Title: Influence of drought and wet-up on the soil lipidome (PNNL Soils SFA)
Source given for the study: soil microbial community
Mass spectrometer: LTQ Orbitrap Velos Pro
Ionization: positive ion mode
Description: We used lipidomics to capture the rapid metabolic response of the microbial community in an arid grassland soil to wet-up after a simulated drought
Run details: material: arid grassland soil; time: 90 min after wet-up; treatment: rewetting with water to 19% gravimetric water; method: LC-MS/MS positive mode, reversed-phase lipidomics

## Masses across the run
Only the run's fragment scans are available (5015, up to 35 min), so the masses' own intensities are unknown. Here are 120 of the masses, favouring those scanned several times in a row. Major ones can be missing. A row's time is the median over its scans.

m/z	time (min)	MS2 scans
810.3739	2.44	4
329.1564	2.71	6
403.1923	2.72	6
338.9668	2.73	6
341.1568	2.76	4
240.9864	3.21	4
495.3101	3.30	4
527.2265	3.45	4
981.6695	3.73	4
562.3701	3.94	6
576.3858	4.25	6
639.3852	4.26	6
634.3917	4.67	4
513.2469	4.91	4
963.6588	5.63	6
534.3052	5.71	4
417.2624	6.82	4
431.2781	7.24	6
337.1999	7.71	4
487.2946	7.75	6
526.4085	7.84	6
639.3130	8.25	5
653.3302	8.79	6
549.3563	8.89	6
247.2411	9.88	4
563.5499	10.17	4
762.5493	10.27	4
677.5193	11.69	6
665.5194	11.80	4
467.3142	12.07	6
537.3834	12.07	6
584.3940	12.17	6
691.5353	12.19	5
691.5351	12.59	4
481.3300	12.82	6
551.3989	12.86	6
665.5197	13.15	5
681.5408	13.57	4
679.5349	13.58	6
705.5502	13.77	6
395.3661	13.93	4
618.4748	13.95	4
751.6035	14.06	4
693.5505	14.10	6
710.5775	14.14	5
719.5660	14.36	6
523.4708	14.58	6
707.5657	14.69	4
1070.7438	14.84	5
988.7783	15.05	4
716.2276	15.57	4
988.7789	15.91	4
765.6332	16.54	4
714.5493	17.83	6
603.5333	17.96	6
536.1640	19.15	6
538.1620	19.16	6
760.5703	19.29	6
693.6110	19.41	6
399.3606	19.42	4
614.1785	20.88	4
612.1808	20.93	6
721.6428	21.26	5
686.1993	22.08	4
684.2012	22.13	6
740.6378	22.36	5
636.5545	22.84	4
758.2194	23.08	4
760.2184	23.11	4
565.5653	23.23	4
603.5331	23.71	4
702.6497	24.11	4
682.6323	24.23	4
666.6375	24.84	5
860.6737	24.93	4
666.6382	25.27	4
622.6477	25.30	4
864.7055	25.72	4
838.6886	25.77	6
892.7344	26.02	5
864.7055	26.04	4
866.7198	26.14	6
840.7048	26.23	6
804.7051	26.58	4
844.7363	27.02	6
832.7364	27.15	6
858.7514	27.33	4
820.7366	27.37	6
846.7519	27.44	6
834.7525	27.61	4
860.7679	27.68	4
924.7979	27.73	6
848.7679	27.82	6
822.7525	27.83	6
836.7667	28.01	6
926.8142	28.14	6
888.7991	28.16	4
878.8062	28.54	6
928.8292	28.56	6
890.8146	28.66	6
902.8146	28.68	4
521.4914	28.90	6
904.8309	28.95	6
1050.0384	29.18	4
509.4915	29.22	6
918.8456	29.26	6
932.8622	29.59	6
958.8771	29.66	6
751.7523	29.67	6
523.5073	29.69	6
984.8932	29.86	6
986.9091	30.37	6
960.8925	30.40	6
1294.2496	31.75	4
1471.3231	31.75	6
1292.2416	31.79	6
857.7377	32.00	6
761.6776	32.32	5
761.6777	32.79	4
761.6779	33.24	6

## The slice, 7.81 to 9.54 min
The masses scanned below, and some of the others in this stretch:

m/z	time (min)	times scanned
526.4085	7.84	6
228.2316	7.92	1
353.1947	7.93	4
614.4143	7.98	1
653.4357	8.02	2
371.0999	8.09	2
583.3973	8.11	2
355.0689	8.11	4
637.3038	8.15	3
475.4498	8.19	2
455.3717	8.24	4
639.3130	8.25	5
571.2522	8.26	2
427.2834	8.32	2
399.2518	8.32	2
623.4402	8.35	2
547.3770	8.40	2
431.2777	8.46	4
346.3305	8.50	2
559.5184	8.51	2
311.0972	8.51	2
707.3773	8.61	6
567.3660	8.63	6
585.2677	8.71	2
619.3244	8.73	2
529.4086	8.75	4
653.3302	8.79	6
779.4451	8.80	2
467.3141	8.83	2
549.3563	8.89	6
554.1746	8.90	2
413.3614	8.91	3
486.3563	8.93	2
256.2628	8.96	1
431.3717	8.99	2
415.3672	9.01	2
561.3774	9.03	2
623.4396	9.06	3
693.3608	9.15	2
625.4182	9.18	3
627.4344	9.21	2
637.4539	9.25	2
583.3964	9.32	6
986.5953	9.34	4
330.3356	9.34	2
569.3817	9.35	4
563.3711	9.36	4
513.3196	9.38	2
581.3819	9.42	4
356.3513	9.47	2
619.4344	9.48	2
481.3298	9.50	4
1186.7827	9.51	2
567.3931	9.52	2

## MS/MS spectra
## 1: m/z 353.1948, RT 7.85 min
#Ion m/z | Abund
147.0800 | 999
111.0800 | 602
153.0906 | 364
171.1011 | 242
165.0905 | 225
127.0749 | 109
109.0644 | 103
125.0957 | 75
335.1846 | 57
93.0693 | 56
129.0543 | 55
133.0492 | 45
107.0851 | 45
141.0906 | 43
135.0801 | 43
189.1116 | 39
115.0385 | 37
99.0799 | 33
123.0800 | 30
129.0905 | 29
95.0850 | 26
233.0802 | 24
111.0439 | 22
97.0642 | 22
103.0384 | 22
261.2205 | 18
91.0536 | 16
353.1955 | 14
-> The ion is C19H29O6+. Confidence 0.97.
Peaks: 93.0693 C7H9+ | 107.0851 C8H11+ | 109.0644 C7H9O+ | 111.0800 C7H11O+ | 125.0957 C8H13O+ | 127.0749 C7H11O2+ | 129.0543 C6H9O3+ | 133.0492 C5H9O4+ | 135.0801 C9H11O+ | 141.0906 C8H13O2+ | 147.0800 C10H11O+ | 153.0906 C9H13O2+ | 165.0905 C10H13O2+ | 171.1011 C9H15O3+ | 335.1846 C19H27O5+ (H2O lost) | 353.1955 precursor

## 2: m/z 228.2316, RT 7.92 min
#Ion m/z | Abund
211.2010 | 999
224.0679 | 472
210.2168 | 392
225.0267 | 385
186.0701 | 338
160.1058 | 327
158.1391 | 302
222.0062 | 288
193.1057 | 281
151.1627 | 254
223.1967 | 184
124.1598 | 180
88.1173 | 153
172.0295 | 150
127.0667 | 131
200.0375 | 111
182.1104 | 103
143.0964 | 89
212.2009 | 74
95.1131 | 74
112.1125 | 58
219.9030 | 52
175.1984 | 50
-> Tentative composition C14H30NO+. Some main peaks are unassigned, so the spectrum may be mixed.

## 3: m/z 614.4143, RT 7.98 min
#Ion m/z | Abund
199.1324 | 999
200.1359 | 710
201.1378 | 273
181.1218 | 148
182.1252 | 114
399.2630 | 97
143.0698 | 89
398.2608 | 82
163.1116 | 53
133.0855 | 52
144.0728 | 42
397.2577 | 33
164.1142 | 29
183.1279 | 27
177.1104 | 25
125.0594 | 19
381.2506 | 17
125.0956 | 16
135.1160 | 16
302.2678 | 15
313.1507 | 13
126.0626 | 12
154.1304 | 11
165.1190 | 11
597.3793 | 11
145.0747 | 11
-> Low-mass fragments fit 163.1116 C11H15O+, 143.0698 C7H11O3+, 133.0855 C6H13O3+. No confident formula. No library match.

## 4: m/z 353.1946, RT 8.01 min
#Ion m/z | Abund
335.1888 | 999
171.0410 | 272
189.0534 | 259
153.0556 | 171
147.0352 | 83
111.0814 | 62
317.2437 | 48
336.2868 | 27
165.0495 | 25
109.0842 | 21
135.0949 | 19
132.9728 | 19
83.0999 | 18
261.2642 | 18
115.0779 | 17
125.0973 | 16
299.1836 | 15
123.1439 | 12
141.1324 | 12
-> The ion is C19H29O6+. This scan alone may not settle the call.

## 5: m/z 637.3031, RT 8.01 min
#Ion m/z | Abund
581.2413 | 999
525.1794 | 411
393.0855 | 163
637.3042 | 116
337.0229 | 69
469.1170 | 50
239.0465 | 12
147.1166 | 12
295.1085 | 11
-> Neutral losses: C4H8 to 581.2413. Candidate ion formulas, none certain: C29H49O15+ 0.48; C33H51O8P2+ 0.31. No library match.

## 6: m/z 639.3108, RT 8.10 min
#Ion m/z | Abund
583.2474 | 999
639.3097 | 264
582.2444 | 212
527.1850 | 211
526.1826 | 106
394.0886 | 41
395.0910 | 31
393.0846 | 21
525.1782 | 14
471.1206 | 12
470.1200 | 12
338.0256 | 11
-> Neutral losses: C4H8 to 583.2474. Candidate ion formulas, none certain: C34H48NaO10+ 0.36. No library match.

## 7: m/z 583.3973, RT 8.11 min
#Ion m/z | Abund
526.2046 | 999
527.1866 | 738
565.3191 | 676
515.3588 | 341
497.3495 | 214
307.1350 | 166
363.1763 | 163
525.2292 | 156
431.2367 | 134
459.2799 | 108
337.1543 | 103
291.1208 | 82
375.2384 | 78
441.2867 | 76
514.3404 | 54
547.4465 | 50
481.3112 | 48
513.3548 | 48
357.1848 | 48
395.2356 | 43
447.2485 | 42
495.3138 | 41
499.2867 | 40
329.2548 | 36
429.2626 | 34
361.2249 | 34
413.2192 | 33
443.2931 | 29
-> Tentative composition C36H55O6+. This scan alone may not settle the call. Some main peaks are unassigned, so the spectrum may be mixed.

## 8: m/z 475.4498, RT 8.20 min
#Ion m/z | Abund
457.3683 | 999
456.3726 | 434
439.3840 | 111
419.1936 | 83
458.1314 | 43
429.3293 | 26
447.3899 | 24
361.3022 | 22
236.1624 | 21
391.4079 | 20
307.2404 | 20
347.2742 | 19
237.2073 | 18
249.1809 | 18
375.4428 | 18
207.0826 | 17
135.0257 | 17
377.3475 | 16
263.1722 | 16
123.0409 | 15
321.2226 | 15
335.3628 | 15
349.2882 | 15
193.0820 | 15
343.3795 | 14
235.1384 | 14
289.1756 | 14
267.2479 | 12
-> The ion is C32H59O2+. This scan alone may not settle the call. Some main peaks are unassigned, so the spectrum may be mixed.

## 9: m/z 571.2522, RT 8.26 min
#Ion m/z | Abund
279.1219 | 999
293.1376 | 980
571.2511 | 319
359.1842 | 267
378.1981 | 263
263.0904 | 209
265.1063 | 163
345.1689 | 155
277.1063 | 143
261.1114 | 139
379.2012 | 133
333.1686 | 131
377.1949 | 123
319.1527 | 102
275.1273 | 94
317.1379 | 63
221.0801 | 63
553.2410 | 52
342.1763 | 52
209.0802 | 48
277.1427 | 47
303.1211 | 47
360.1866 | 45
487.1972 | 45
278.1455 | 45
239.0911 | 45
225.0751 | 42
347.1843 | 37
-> Tentative composition C31H39O10+. Confidence 0.74.
Peaks: 209.0802 C11H13O4+ | 221.0801 C12H13O4+ | 225.0751 C11H13O5+ | 239.0911 C12H15O5+ | 261.1114 C15H17O4+ | 263.0904 C14H15O5+ | 265.1063 C14H17O5+ | 275.1273 C16H19O4+ | 277.1063 C15H17O5+ | 277.1427 C16H21O4+ | 279.1219 C15H19O5+ | 293.1376 C16H21O5+ | 303.1211 C17H19O5+ | 317.1379 C18H21O5+ | 319.1527 C18H23O5+ | 333.1686 C19H25O5+ | 345.1689 C20H25O5+ | 359.1842 C21H27O5+ | 377.1949 C21H29O6+ | 378.1981 C28H26O+• | 553.2410 C31H37O9+ (H2O lost) | 571.2511 precursor

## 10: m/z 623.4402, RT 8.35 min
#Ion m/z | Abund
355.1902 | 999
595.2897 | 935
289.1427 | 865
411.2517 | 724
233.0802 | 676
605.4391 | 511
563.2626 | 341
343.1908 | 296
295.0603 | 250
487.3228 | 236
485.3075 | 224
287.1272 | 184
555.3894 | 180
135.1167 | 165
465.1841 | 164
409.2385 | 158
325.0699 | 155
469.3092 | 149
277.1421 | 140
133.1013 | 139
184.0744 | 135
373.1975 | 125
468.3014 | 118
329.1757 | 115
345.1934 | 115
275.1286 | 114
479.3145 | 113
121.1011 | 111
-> Low-mass fragments fit 135.1167 C10H15+, 133.1013 C10H13+, 121.1011 C9H13+. No confident formula. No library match.

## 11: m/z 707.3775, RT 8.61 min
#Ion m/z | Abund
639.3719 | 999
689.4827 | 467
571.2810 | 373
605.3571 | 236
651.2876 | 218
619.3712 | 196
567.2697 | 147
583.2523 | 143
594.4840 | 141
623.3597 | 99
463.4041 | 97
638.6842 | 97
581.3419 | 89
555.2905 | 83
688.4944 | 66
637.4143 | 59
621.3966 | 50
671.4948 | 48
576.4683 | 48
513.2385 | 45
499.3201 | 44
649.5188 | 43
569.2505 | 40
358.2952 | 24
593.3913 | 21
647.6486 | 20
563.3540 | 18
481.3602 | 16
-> Tentative composition C42H51N4O6+.

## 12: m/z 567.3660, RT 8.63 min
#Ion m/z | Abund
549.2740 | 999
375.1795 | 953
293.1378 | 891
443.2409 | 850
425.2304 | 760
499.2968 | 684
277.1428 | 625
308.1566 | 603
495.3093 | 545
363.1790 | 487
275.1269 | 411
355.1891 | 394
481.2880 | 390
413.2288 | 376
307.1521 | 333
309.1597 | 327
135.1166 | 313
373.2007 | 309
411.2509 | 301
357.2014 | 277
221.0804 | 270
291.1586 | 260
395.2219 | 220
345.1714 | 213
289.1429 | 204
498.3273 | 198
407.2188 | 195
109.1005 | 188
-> Ion C35H51O6+, likely [M+H]+ of C35H50O6; structure open. Confidence 0.83.
Peaks: 109.1005 C8H13+ | 135.1166 C10H15+ | 221.0804 C12H13O4+ | 275.1269 C16H19O4+ | 277.1428 C16H21O4+ | 289.1429 C17H21O4+ | 291.1586 C17H23O4+ | 293.1378 C16H21O5+ | 307.1521 C17H23O5+ | 355.1891 C22H27O4+ | 363.1790 C20H27O6+ | 373.2007 C22H29O5+ | 375.1795 C21H27O6+ | 395.2219 C25H31O4+ | 407.2188 C26H31O4+ | 411.2509 C26H35O4+ | 425.2304 C26H33O5+ | 443.2409 C26H35O6+ | 495.3093 C31H43O5+ (C4H8O lost)

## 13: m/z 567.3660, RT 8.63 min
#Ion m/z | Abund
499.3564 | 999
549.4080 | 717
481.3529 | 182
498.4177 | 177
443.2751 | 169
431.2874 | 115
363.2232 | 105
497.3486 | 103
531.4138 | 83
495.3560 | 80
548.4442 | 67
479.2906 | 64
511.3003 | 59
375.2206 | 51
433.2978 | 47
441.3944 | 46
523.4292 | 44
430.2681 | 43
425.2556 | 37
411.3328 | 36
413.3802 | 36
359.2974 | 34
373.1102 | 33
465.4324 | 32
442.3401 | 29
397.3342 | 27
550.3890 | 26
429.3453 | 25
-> Tentative composition C35H51O6+. This scan alone may not settle the call.

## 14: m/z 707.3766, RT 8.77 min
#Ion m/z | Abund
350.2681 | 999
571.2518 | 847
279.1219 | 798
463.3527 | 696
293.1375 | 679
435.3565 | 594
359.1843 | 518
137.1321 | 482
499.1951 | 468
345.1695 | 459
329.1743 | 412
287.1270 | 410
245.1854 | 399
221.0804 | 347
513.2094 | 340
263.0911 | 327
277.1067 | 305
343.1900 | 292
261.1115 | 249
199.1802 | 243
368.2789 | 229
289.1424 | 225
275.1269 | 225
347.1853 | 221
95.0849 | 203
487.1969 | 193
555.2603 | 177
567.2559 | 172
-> Low-mass fragments fit 137.1321 C10H17+, 95.0849 C7H11+. Candidate ion formulas, none certain: C33H59N2O12S+ 0.27. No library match.

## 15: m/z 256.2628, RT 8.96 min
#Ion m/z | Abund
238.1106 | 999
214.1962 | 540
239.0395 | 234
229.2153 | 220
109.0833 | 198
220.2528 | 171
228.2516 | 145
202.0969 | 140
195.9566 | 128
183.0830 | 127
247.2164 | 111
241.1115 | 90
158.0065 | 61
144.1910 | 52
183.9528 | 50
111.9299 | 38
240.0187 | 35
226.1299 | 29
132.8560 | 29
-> Tentative composition C16H34NO+. This scan alone may not settle the call. Some main peaks are unassigned, so the spectrum may be mixed.

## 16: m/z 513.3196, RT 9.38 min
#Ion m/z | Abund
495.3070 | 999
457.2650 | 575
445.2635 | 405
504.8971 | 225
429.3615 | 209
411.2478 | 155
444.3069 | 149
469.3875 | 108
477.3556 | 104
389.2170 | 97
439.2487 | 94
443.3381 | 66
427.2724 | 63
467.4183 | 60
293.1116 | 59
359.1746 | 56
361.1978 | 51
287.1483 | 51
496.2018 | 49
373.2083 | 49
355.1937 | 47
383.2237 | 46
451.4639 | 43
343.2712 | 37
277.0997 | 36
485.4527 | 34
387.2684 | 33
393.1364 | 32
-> Tentative composition C31H45O6+. Some main peaks are unassigned, so the spectrum may be mixed.

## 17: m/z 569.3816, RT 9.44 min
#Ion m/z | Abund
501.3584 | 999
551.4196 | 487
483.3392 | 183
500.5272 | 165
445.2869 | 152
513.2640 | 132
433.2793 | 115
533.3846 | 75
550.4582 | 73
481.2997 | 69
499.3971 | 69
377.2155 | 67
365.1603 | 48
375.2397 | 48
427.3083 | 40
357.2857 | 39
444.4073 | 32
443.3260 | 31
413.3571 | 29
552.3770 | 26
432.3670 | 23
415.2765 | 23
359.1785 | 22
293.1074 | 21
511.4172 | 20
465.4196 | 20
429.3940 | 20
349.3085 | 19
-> The ion is C35H53O6+. This scan alone may not settle the call. Some main peaks are unassigned, so the spectrum may be mixed.

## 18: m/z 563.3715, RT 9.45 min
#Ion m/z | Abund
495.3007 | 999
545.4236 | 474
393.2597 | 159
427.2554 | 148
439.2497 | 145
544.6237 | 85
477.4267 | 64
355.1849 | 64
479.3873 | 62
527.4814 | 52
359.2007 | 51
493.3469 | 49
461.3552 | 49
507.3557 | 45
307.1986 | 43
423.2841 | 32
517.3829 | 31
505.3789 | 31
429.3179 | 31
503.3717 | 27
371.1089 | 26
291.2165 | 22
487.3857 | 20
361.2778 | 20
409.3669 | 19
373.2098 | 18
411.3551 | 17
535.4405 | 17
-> Tentative composition C36H51O5+. This ion alone may not settle the call. Some main peaks are unassigned, so the spectrum may be mixed.

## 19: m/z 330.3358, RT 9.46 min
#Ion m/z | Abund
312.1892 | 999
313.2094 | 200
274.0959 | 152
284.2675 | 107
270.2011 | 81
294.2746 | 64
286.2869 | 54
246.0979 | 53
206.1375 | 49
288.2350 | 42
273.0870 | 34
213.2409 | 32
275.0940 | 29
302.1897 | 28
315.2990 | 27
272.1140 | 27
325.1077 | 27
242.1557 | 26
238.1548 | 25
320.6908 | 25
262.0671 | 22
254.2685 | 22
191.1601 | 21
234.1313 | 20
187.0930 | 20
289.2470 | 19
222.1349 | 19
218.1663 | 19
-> Tentative composition C20H44NO2+.

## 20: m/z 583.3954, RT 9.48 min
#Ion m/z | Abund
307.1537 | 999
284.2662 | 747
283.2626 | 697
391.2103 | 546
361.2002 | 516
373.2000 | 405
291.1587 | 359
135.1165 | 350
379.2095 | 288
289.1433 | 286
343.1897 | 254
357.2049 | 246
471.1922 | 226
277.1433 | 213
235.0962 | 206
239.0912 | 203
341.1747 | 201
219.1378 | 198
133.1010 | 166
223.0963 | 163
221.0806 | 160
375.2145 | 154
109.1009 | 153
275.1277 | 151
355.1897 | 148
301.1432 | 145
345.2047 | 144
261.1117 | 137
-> Tentative composition C36H55O6+. Confidence 0.51.
Peaks: 109.1009 C8H13+ | 133.1010 C10H13+ | 135.1165 C10H15+ | 219.1378 C14H19O2+ | 221.0806 C12H13O4+ | 223.0963 C12H15O4+ | 235.0962 C13H15O4+ | 239.0912 C12H15O5+ | 261.1117 C15H17O4+ | 275.1277 C16H19O4+ | 277.1433 C16H21O4+ | 283.2626 C18H35O2+ | 289.1433 C17H21O4+ | 291.1587 C17H23O4+ | 301.1432 C18H21O4+ | 307.1537 C17H23O5+ | 341.1747 C21H25O4+ | 343.1897 C21H27O4+ | 345.2047 C21H29O4+ | 355.1897 C22H27O4+ | 357.2049 C22H29O4+ | 361.2002 C21H29O5+ | 373.2000 C22H29O5+ | 375.2145 C22H31O5+ | 379.2095 C21H31O6+ | 391.2103 C22H31O6+

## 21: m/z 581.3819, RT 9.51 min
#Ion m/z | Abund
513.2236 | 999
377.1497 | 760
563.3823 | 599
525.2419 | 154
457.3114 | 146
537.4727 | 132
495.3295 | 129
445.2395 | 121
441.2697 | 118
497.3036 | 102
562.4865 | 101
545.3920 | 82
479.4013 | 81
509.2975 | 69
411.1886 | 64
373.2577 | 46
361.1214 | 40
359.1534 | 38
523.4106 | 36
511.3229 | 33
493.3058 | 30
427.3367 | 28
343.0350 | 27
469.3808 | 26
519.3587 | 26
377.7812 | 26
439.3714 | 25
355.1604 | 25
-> Tentative composition C36H53O6+. This scan alone may not settle the call. Some main peaks are unassigned, so the spectrum may be mixed.

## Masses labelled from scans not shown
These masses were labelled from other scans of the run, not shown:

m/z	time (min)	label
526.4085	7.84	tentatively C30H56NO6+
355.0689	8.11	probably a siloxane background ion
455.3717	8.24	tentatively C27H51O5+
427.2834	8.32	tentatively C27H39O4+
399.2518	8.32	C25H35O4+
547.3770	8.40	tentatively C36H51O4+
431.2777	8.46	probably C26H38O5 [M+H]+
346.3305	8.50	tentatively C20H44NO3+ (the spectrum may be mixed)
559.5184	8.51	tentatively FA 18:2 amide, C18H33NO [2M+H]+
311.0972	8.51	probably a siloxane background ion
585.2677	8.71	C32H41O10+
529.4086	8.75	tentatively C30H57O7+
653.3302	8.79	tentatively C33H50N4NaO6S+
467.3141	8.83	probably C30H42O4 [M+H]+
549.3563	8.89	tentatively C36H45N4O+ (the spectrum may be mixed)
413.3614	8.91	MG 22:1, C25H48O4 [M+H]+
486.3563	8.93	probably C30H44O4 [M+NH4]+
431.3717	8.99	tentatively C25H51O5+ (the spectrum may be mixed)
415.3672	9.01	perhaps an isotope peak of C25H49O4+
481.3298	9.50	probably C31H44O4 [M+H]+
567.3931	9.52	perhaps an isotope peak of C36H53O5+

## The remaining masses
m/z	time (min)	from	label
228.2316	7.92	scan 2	tentatively C14H30NO+ (the spectrum may be mixed)
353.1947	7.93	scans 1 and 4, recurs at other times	C19H29O6+ (perhaps background, or a peak's tail)
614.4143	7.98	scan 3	not assigned
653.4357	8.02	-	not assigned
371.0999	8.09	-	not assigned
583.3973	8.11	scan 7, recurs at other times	tentatively C36H55O6+ (the spectrum may be mixed) (perhaps background, or a peak's tail)
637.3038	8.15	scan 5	not assigned
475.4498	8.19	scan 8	probably C32H59O2+ (the spectrum may be mixed)
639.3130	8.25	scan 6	not assigned
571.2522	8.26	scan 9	tentatively C31H39O10+
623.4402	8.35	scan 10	not assigned
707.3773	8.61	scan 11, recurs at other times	tentatively C42H51N4O6+ (perhaps background, or a peak's tail)
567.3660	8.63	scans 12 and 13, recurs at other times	probably C35H50O6 [M+H]+ (perhaps background, or a peak's tail)
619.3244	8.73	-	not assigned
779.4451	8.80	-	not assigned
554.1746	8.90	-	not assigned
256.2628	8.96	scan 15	tentatively C16H34NO+ (the spectrum may be mixed)
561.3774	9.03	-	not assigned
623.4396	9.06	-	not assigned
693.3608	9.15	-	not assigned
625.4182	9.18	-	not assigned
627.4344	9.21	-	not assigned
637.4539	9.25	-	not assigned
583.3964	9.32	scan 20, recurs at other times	tentatively C36H55O6+ (perhaps background, or a peak's tail)
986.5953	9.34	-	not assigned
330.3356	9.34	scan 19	tentatively C20H44NO2+
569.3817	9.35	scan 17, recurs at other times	probably C35H53O6+ (the spectrum may be mixed) (perhaps background, or a peak's tail)
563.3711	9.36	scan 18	tentatively C36H51O5+ (the spectrum may be mixed)
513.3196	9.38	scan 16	tentatively C31H45O6+ (the spectrum may be mixed)
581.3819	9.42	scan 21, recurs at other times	tentatively C36H53O6+ (the spectrum may be mixed) (perhaps background, or a peak's tail)
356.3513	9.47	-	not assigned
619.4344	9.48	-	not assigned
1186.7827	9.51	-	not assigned